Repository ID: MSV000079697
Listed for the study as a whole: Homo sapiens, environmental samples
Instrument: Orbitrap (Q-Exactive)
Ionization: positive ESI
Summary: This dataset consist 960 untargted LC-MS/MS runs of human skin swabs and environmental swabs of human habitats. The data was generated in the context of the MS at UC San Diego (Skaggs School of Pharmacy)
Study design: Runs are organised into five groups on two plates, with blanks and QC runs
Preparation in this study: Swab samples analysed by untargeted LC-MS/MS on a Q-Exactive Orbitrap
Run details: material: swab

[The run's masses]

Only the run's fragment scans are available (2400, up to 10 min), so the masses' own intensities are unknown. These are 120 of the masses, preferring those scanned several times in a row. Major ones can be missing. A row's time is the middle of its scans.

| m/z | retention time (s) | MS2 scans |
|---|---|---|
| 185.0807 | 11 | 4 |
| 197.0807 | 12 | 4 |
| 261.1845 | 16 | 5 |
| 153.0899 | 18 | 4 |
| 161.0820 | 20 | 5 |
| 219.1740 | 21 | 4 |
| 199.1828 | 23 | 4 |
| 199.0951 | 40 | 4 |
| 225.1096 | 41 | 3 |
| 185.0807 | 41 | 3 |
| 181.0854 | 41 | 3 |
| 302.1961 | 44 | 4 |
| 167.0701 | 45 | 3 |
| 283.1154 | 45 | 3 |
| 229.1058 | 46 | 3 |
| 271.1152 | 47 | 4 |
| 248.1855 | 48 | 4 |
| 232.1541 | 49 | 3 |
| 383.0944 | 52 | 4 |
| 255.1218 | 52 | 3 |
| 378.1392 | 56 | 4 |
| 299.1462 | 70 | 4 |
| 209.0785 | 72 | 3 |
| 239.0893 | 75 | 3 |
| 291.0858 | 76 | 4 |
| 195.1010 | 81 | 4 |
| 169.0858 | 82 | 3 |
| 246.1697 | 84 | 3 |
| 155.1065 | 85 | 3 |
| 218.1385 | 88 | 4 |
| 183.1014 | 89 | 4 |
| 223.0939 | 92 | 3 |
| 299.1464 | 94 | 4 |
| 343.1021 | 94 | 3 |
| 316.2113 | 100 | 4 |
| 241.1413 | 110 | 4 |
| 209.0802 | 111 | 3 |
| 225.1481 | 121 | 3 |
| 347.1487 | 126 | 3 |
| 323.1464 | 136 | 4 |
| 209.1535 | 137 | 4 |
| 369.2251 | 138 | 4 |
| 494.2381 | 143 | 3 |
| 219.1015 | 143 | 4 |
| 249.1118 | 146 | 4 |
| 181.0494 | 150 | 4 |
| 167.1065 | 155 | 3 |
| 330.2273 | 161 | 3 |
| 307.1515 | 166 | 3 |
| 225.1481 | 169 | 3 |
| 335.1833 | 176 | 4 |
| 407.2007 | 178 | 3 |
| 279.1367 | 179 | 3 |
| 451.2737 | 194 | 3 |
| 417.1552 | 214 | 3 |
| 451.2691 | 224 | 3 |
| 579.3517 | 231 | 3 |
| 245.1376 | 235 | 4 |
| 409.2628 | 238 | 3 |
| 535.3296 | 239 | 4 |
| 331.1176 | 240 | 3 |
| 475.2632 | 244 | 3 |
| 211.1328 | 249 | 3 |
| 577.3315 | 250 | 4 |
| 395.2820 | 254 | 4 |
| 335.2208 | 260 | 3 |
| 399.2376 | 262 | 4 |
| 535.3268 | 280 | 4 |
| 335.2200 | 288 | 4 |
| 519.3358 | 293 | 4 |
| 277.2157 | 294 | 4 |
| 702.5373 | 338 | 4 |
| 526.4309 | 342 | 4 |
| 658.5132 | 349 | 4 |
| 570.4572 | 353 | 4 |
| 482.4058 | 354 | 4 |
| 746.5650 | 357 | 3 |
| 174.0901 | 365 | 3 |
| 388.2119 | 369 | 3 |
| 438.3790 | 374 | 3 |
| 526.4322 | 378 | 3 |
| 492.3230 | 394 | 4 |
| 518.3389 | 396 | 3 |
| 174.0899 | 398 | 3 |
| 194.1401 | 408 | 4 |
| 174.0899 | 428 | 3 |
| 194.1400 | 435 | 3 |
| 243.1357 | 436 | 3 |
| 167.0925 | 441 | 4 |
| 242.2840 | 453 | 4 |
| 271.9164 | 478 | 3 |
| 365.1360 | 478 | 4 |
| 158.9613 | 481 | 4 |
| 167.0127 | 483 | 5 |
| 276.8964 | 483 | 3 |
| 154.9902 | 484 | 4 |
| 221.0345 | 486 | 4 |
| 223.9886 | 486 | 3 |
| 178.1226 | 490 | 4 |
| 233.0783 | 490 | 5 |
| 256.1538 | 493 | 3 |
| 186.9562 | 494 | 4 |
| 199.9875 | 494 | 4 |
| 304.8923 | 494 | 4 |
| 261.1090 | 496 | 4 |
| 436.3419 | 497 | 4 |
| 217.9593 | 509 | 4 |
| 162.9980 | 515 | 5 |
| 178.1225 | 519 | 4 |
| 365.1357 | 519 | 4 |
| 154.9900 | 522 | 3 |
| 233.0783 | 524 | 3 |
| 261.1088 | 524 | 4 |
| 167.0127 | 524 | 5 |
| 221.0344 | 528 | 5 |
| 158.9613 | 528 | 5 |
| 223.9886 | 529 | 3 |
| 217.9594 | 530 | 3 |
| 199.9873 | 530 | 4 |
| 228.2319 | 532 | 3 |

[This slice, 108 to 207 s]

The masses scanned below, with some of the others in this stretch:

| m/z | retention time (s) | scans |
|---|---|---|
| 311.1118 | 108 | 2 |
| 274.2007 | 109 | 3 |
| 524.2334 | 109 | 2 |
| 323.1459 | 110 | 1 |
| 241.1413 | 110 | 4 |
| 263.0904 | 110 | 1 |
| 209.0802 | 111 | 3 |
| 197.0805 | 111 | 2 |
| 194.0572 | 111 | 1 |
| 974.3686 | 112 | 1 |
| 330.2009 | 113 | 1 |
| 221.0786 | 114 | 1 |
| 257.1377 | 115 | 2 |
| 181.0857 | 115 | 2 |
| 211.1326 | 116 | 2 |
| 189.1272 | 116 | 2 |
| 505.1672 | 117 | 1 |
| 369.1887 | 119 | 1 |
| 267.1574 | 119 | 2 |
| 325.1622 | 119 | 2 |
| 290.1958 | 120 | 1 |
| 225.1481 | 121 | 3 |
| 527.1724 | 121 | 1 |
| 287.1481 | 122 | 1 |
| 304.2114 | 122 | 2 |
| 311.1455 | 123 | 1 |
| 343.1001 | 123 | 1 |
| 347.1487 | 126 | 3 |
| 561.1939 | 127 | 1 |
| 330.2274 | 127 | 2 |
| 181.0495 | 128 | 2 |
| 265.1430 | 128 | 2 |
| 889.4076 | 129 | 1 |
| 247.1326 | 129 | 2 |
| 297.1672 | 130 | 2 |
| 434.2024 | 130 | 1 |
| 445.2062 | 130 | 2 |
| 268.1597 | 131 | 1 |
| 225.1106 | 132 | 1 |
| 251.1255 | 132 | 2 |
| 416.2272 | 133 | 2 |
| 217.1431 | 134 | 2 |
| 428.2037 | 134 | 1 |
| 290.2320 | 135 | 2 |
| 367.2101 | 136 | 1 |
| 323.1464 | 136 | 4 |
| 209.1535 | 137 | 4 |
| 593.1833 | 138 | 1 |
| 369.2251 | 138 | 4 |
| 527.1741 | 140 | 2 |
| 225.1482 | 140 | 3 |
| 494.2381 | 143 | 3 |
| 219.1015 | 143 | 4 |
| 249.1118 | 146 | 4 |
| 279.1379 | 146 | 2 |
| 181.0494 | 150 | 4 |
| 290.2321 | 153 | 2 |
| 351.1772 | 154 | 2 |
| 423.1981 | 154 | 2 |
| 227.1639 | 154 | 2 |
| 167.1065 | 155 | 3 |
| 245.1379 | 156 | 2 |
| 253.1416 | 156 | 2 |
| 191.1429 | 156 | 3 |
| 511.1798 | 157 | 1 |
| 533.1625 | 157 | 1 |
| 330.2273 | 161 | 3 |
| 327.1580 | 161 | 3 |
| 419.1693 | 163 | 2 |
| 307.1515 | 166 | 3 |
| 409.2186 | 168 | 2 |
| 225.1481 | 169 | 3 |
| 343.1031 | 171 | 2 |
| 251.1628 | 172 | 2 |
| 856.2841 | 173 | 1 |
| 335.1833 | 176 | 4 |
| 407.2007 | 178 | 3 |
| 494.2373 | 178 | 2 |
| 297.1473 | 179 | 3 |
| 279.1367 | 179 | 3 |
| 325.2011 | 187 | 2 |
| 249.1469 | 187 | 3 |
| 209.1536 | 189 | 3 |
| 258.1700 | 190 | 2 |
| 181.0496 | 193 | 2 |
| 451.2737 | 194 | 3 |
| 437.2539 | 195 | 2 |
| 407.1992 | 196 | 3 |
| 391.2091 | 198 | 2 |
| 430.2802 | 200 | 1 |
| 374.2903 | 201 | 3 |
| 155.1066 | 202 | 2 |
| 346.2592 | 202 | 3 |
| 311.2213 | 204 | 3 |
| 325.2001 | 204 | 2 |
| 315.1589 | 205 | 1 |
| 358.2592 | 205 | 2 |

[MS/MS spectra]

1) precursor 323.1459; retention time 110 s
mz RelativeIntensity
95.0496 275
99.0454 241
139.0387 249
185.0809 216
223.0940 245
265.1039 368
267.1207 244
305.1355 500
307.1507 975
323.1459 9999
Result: Best ion formula, uncertain: C15H24NaO6+.

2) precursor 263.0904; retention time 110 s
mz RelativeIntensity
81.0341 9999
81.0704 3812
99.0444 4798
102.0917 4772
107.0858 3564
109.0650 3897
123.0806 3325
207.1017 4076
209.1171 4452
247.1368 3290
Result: Low-mass fragments fit 109.0650 C7H9O+, 107.0858 C8H11+, 102.0917 C5H12NO+, 99.0444 C5H7O2+, 81.0704 C6H9+, 81.0341 C5H5O+.

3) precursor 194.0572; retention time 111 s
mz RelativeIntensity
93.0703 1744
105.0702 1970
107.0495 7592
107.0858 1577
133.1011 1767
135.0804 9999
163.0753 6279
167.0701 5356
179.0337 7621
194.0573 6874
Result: Unassigned.

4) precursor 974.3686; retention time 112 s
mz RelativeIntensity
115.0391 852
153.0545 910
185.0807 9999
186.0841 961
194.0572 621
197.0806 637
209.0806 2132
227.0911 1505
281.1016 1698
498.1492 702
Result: Best ion formula, uncertain: C40H64NO26+.
Peaks: 115.0391: C5H7O3+ | 153.0545: C8H9O3+ | 185.0807: C9H13O4+ | 197.0806: C10H13O4+ | 209.0806: C11H13O4+ | 227.0911: C11H15O5+ | 281.1016: C14H17O6+ | 498.1492: C36H20NO2+

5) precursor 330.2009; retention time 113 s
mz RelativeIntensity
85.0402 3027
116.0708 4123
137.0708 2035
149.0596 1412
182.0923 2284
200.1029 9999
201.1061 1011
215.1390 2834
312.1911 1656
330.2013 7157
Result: Best ion formula, uncertain: C15H28N3O5+. This scan alone may not settle the call.
Peaks: 85.0402: C3H5N2O+ | 116.0708: C5H10NO2+ | 137.0708: C7H9N2O+ | 149.0596: C9H9O2+ | 182.0923: C8H12N3O2+ | 200.1029: C8H14N3O3+ | 215.1390: C10H19N2O3+ | 312.1911: C15H26N3O4+ loss of H2O | 330.2013: C15H28N3O5+ (precursor)

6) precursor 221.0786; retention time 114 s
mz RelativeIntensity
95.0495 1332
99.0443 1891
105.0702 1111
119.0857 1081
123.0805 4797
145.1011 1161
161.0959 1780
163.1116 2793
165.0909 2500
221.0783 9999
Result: Likely formula C10H14O4 ([M+Na]+, ion C10H14NaO4+).
Chance of each structure for C10H14O4 [M+Na]+: 0.08 Guaifenesin, COc1ccccc1OCC(O)CO | 0.05 Stagonolide d, CC1OC(=O)CCC(O)C=CC2OC12 | 0.87 other
Peaks: 95.0495: C6H7O+ | 99.0443: C5H7O2+ | 105.0702: C8H9+ | 119.0857: C9H11+ | 221.0783: C10H14NaO4+ (precursor)

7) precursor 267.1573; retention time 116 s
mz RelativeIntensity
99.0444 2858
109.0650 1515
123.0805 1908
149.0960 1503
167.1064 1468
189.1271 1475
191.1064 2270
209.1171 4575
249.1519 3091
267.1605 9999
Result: Likely formula C15H22O4 ([M+H]+, ion C15H23O4+).
Peaks: 99.0444: C5H7O2+ | 109.0650: C7H9O+ | 167.1064: C10H15O2+ | 189.1271: C13H17O+ loss of C2H6O3 | 191.1064: C12H15O2+ loss of C3H8O2 | 209.1171: C12H17O3+ loss of C3H6O | 267.1605: C15H23O4+ (precursor)

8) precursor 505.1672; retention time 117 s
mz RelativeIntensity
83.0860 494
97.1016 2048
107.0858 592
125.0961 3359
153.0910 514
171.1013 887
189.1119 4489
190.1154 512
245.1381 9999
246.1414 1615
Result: A weak lead: LPI 9:1;O2, C18H33O14P, [M+H]+.
Peaks: 83.0860: C6H11+ | 97.1016: C7H13+ | 107.0858: C8H11+ | 171.1013: C9H15O3+ | 189.1119: C9H17O4+ | 245.1381: C12H21O5+

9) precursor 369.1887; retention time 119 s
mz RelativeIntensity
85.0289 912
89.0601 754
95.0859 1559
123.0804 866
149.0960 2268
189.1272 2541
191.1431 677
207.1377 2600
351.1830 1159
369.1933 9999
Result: Best ion formula, uncertain: C19H29O7+. Another ion of the same compound would help confirm this.
Peaks: 85.0289: C4H5O2+ | 89.0601: C4H9O2+ | 95.0859: C7H11+ | 189.1272: C13H17O+ | 191.1431: C13H19O+ | 207.1377: C13H19O2+ | 369.1933: C19H29O7+ (precursor)

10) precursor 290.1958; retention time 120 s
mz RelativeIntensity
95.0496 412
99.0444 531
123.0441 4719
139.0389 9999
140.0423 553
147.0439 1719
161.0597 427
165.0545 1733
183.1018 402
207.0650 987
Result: Likely formula C14H24O5 ([M+NH4]+, ion C14H28NO5+). This scan alone may not settle the call.
Peaks: 95.0496: C6H7O+ | 99.0444: C5H7O2+ | 123.0441: C7H7O2+ | 139.0389: C7H7O3+ | 147.0439: C9H7O2+

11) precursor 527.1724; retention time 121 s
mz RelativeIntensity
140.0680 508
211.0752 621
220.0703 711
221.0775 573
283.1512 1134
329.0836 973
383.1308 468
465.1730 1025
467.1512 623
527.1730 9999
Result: Likely formula C22H32O13 ([M+Na]+, ion C22H32NaO13+).
Chance of each structure for C22H32O13 [M+Na]+: 0.10 COc1cc(CC(O)CO)ccc1OC1OC(COC(=O)CC(C)(O)CC(=O)O)C(O)C(O)C1O (in silico) | 0.90 other
Peaks: 211.0752: C14H11O2+ | 220.0703: C10H13NaO4+• | 221.0775: C10H14NaO4+ | 283.1512: C13H24NaO5+ | 329.0836: C12H18NaO9+ | 383.1308: C16H24NaO9+ | 465.1730: C21H30NaO10+ loss of CH2O3 | 467.1512: C20H28NaO11+ loss of C2H4O2 | 527.1730: C22H32NaO13+ (precursor)

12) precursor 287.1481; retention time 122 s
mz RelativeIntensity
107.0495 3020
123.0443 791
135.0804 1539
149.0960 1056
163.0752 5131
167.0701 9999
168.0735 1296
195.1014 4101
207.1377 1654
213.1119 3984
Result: Likely formula C14H22O6 ([M+H]+, ion C14H23O6+).
Chance of each structure for C14H22O6 [M+H]+: 0.14 COc1cc(CCCO)cc(OC)c1OC(CO)CO | 0.86 other
Peaks: 107.0495: C7H7O+ | 123.0443: C7H7O2+ | 167.0701: C9H11O3+ | 195.1014: C11H15O3+ loss of C3H8O3 | 207.1377: C13H19O2+ loss of CH4O4 | 213.1119: C11H17O4+ loss of C3H6O2

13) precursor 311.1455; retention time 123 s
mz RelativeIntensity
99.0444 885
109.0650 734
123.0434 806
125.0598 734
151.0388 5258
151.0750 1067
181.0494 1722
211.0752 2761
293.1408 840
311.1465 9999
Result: Low-mass fragments fit 109.0650 C7H9O+, 99.0444 C5H7O2+.

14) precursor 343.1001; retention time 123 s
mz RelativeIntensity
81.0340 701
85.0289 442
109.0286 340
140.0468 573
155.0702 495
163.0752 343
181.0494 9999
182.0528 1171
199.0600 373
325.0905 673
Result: [M+H-H2O]+ of C15H20O10; a weak lead is COc1cc(C(=O)OCC2OC(O)C(O)C(O)C2O)cc(OC)c1O or something close to it.
Peaks: 81.0340: C5H5O+ | 85.0289: C4H5O2+ | 155.0702: C8H11O3+ | 181.0494: C9H9O4+ | 325.0905: C15H17O8+ loss of H2O

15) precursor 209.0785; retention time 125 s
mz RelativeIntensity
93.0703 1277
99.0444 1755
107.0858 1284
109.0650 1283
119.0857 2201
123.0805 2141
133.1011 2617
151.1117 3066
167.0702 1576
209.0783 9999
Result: Low-mass fragments fit 109.0650 C7H9O+, 107.0858 C8H11+, 99.0444 C5H7O2+, 93.0703 C7H9+.

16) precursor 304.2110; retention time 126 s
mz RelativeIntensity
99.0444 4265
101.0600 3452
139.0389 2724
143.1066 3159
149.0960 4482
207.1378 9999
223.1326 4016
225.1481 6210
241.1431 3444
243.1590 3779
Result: Likely formula C15H26O5 ([M+NH4]+, ion C15H30NO5+). This scan alone may not settle the call.
Peaks: 99.0444: C5H7O2+ | 101.0600: C5H9O2+ | 139.0389: C7H7O3+ | 143.1066: C8H15O2+ | 207.1378: C13H19O2+ | 223.1326: C13H19O3+ | 225.1481: C13H21O3+ | 241.1431: C13H21O4+ | 243.1590: C13H23O4+ loss of C2H7NO

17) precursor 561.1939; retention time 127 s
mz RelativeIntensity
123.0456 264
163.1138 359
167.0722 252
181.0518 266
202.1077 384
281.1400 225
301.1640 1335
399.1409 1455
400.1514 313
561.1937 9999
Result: Best ion formula, uncertain: C26H34NaO12+. This scan alone may not settle the call.
Peaks: 281.1400: C15H21O5+ | 399.1409: C20H24NaO7+ | 561.1937: C26H34NaO12+ (precursor)

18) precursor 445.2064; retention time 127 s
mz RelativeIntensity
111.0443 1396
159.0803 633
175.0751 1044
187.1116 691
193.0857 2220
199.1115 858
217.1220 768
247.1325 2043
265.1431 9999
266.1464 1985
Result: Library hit: CC(C=CC1(O)C2(C)COC1(C)CC(OC1OC(CO)C(O)C(O)C1O)C2)=CC(=O)O; C21H32O10; [M+H]+. No standard was run, so an isomer is possible.
Peaks: 111.0443: C6H7O2+ | 159.0803: C11H11O+ | 175.0751: C11H11O2+ | 187.1116: C13H15O+ | 193.0857: C11H13O3+ | 199.1115: C14H15O+ | 217.1220: C14H17O2+ | 247.1325: C15H19O3+ | 265.1431: C15H21O4+

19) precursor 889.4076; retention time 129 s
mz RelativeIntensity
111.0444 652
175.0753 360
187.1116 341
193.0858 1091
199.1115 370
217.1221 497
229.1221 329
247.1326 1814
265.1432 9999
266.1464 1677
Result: Elutes with scan 18, and together they fit one molecule, C21H32O10, as [M+H]+ there and [2M+H]+ here. Without that clue: [2M+H]+ of C21H32O10; a weak lead is dihydrophaseic acid 4-O-glucoside, CC(C=CC1(O)C2(C)COC1(C)CC(OC1OC(CO)C(O)C(O)C1O)C2)=CC(=O)O or something close to it. Another ion of the same compound would help confirm this.
Peaks: 111.0444: C6H7O2+ | 193.0858: C11H13O3+ | 217.1221: C14H17O2+ | 247.1326: C15H19O3+ | 265.1432: C15H21O4+

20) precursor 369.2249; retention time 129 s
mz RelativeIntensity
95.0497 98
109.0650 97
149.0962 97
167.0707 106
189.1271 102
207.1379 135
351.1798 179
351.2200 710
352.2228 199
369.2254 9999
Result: Composition C18H34NaO6+; not identified further. This scan alone may not settle the call.

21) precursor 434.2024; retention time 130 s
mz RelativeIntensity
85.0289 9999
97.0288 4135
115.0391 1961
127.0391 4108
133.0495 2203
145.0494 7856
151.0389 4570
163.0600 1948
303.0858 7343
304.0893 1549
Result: [M+NH4]+ of C19H28O10; a weak lead is OCC1OC(OC2C(O)COC(OCCc3ccccc3)C2O)C(O)C(O)C1O or something close to it. Likely class: Organooxygen compounds.
Peaks: 85.0289: C4H5O2+ | 97.0288: C5H5O2+ | 115.0391: C5H7O3+ | 127.0391: C6H7O3+ | 133.0495: C5H9O4+ | 145.0494: C6H9O4+ | 151.0389: C8H7O3+ | 163.0600: C6H11O5+ | 303.0858: C16H15O6+

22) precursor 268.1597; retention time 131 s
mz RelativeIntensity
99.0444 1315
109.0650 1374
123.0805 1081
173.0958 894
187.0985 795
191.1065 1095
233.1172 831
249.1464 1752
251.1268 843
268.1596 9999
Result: No confident match or formula.

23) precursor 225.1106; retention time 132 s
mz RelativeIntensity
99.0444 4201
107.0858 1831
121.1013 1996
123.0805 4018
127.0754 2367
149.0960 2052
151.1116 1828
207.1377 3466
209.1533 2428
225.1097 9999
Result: Precursor loses C2H2O3 to 151.1116. Low-mass fragments fit 107.0858 C8H11+, 99.0444 C5H7O2+.

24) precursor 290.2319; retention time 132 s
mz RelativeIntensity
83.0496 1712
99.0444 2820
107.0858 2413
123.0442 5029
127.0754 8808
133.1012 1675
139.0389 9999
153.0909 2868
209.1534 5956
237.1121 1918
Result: Likely formula C15H31NO4 ([M+H]+, ion C15H32NO4+). This scan alone may not settle the call.
Peaks: 83.0496: C5H7O+ | 99.0444: C5H7O2+ | 107.0858: C8H11+ | 123.0442: C7H7O2+ | 127.0754: C7H11O2+ | 209.1534: C13H21O2+

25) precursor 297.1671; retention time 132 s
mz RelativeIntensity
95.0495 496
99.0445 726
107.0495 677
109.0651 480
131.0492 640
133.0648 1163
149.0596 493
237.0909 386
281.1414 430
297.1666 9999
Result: Low-mass fragments fit 99.0445 C5H7O2+, 95.0495 C6H7O+.

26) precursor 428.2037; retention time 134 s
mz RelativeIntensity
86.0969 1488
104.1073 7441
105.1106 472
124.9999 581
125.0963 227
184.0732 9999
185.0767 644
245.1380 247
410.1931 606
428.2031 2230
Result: Likely the lipid LPC 9:1;O2 (C17H34NO9P, [M+H]+).
Peaks: 86.0969: C5H12N+ | 104.1073: C5H14NO+ | 124.9999: C2H6O4P+ | 184.0732: C5H15NO4P+ | 410.1931: C17H33NO8P+ loss of H2O | 428.2031: C17H35NO9P+ (precursor)

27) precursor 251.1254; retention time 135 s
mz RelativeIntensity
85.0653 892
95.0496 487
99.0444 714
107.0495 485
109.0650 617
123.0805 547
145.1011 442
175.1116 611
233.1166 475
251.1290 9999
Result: Ranked ion formulas (unconfirmed): C12H20NaO4+ 0.17. Low-mass fragments fit 109.0650 C7H9O+, 99.0444 C5H7O2+, 95.0496 C6H7O+, 85.0653 C5H9O+.

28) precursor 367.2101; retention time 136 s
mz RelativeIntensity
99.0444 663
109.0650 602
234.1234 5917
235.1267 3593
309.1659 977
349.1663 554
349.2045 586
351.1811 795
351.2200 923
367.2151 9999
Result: Low-mass fragments fit 109.0650 C7H9O+, 99.0444 C5H7O2+.

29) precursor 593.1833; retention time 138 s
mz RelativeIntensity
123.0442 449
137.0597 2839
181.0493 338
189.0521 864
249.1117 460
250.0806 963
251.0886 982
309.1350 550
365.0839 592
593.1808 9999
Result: Likely formula C26H34O14 ([M+Na]+, ion C26H34NaO14+).
Peaks: 123.0442: C7H7O2+ | 137.0597: C8H9O2+ | 181.0493: C9H9O4+ | 189.0521: C9H10NaO3+ | 249.1117: C14H17O4+ | 250.0806: C11H15NaO5+• | 251.0886: C11H16NaO5+ | 309.1350: C16H21O6+ | 365.0839: C15H18NaO9+ | 593.1808: C26H34NaO14+ (precursor)

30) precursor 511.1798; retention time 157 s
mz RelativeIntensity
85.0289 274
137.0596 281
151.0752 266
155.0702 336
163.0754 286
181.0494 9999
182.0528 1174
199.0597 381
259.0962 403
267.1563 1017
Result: Composition C24H31O12+; not identified further. Likely class: Tannins.
Peaks: 181.0494: C9H9O4+ | 259.0962: C15H15O4+

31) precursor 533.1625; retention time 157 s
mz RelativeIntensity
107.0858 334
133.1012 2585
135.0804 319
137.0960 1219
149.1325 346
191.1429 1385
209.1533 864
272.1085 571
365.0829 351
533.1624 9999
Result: Likely formula C24H30O12 ([M+Na]+, ion C24H30NaO12+). Likely class: Tannins.
Peaks: 107.0858: C8H11+ | 137.0960: C9H13O+ | 149.1325: C11H17+ | 191.1429: C13H19O+ | 209.1533: C13H21O2+ | 365.0829: C15H18NaO9+ | 533.1624: C24H30NaO12+ (precursor)

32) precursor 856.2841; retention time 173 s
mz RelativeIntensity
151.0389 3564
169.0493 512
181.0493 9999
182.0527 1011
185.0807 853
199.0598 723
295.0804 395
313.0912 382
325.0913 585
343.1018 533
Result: Likely formula C38H46O21 ([M+NH4]+, ion C38H50NO21+). Likely class: Tannins.
Chance of each structure for C38H46O21 [M+NH4]+: 0.11 COc1cc(C(=O)OCC2OC(Oc3cc(OC)c(OC)c(OC)c3)C(O)C(O)C2O)ccc1OC1OC(COC(=O)c2cc(OC)c(O)c(OC)c2)C(O)C(O)C1O (in silico) | 0.89 other
Peaks: 151.0389: C8H7O3+ | 169.0493: C8H9O4+ | 181.0493: C9H9O4+ | 185.0807: C9H13O4+ | 199.0598: C9H11O5+ | 325.0913: C15H17O8+ | 343.1018: C15H19O9+

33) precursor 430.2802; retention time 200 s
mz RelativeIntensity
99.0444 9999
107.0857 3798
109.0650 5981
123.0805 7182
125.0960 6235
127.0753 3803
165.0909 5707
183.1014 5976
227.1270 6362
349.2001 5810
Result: Composition C22H40NO7+; not identified further.
Peaks: 99.0444: C5H7O2+ | 107.0857: C8H11+ | 109.0650: C7H9O+ | 127.0753: C7H11O2+ | 165.0909: C10H13O2+ | 183.1014: C10H15O3+ | 227.1270: C12H19O4+ | 349.2001: C20H29O5+

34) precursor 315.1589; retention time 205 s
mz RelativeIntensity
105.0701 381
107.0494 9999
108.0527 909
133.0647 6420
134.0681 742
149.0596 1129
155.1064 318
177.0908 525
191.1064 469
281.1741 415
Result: [M+H]+ of C19H22O4. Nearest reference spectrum Platyphyllonol, O=C(CCc1ccc(O)cc1)CC(O)CCc1ccc(O)cc1; the fit is partial, so an isomer is as likely. (Diarylheptanoids).
Peaks: 105.0701: C8H9+ | 107.0494: C7H7O+ | 133.0647: C9H9O+

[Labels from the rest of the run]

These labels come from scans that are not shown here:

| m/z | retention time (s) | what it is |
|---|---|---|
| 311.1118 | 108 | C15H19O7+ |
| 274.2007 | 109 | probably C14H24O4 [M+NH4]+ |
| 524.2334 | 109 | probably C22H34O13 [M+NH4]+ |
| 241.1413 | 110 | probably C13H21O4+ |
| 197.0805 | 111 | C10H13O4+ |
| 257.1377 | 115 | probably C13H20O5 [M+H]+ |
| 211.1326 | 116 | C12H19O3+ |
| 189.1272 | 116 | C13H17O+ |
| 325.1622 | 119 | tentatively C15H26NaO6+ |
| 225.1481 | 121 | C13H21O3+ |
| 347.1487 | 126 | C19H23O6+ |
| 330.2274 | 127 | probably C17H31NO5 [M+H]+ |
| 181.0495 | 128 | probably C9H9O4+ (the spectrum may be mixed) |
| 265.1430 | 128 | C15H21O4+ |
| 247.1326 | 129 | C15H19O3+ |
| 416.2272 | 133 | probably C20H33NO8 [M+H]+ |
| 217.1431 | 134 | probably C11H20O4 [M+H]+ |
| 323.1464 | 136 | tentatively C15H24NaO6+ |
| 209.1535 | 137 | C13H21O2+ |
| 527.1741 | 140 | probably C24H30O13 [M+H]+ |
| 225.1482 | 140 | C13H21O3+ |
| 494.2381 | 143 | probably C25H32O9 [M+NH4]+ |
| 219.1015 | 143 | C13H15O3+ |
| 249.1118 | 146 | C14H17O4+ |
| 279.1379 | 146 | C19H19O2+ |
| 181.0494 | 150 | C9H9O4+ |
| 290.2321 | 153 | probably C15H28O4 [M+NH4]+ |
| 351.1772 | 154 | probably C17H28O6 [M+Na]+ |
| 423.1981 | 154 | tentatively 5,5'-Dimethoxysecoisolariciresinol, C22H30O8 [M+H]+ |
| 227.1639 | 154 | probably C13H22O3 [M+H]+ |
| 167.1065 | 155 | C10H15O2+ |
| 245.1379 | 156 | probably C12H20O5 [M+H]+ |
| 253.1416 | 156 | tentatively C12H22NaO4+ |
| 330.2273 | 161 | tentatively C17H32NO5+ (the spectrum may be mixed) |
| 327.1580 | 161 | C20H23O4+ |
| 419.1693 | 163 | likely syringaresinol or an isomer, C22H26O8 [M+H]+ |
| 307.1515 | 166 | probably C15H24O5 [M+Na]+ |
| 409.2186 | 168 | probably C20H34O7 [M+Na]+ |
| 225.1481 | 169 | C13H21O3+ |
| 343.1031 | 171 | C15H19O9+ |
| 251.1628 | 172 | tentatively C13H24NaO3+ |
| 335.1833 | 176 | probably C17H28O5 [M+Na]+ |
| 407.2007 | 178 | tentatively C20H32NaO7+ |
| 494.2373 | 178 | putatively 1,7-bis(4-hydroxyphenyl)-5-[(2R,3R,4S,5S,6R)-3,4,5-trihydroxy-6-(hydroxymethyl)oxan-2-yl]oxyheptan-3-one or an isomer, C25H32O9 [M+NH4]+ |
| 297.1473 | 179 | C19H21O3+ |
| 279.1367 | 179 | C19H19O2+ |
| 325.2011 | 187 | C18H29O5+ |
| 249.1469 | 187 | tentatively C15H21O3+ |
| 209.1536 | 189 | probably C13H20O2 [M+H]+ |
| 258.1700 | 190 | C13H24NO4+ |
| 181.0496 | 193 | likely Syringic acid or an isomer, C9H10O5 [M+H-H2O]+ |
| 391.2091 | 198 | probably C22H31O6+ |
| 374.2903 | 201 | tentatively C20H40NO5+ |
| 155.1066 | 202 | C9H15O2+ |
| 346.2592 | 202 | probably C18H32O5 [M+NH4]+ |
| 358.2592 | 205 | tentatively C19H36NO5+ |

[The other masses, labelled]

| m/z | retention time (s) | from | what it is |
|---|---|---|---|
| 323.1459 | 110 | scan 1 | tentatively C15H24NaO6+ |
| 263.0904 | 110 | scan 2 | unassigned |
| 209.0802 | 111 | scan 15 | unassigned |
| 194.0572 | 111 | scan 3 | unassigned |
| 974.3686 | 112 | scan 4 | tentatively C40H64NO26+ |
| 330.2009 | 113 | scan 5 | tentatively C15H28N3O5+ |
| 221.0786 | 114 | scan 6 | probably C10H14O4 [M+Na]+ |
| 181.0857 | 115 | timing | probably [M+H-H2O]+ of the molecule that gives 221.0786 (C10H14O4) |
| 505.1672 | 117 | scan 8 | tentatively LPI 9:1;O2, C18H33O14P [M+H]+ |
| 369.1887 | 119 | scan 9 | tentatively C19H29O7+ |
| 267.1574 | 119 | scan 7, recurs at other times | probably C15H22O4 [M+H]+ (perhaps background, or a peak's tail) |
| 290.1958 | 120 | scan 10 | probably C14H24O5 [M+NH4]+ |
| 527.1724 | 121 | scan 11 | probably C22H32O13 [M+Na]+ |
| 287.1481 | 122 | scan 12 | probably C14H22O6 [M+H]+ |
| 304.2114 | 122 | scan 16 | probably C15H26O5 [M+NH4]+ |
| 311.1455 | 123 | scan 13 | unassigned |
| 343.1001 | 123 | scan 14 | tentatively COc1cc(C(=O)OCC2OC(O)C(O)C(O)C2O)cc(OC)c1O or an isomer, C15H20O10 [M+H-H2O]+ |
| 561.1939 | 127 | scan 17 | tentatively C26H34NaO12+ |
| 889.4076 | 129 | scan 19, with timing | tentatively dihydrophaseic acid 4-O-glucoside or an isomer, C21H32O10 [2M+H]+, though it may just be [2M+H]+ of the molecule that gives 445.2062 (C21H32O10) |
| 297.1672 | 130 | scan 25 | unassigned |
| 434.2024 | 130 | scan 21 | tentatively OCC1OC(OC2C(O)COC(OCCc3ccccc3)C2O)C(O)C(O)C1O or an isomer, C19H28O10 [M+NH4]+ |
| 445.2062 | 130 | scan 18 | putatively CC(C=CC1(O)C2(C)COC1(C)CC(OC1OC(CO)C(O)C(O)C1O)C2)=CC(=O)O or an isomer, C21H32O10 [M+H]+ |
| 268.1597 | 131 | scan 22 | unassigned |
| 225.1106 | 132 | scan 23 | unassigned |
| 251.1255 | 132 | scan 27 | unassigned |
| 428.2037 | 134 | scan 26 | likely LPC 9:1;O2, C17H34NO9P [M+H]+ |
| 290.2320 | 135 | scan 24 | probably C15H31NO4 [M+H]+ |
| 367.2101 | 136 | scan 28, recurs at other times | unassigned (perhaps background, or a peak's tail) |
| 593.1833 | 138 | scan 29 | probably C26H34O14 [M+Na]+ |
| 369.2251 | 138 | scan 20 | probably C18H34NaO6+ |
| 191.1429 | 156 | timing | probably [M+H-2H2O]+ of the molecule that gives 227.1639 (C13H22O3) |
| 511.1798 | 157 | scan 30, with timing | probably [M+H]+ of the molecule that gives 533.1625 (C24H30O12) |
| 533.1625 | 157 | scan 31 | probably C24H30O12 [M+Na]+ |
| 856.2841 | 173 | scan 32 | probably C38H46O21 [M+NH4]+ |
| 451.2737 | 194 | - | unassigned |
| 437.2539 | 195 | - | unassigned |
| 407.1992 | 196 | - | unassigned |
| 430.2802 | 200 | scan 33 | C22H40NO7+ |
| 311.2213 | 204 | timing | probably [M+H-H2O]+ of the molecule that gives 346.2592 (C18H32O5) |
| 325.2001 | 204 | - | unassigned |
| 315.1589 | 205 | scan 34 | tentatively Platyphyllonol or an isomer, C19H22O4 [M+H]+ |

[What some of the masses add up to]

- At 114 s, 2 masses probably come from one molecule, C10H14O4: 221.0786 [M+Na]+ and 181.0857 [M+H-H2O]+.
- At 154 s, 2 masses probably come from one molecule, C13H22O3: 227.1639 [M+H]+ and 191.1429 [M+H-2H2O]+.
- At 157 s, 2 masses probably come from one molecule, C24H30O12: 533.1625 [M+Na]+ and 511.1798 [M+H]+.
- At 202 s, 2 masses probably come from one molecule, C18H32O5: 346.2592 [M+NH4]+ and 311.2213 [M+H-H2O]+.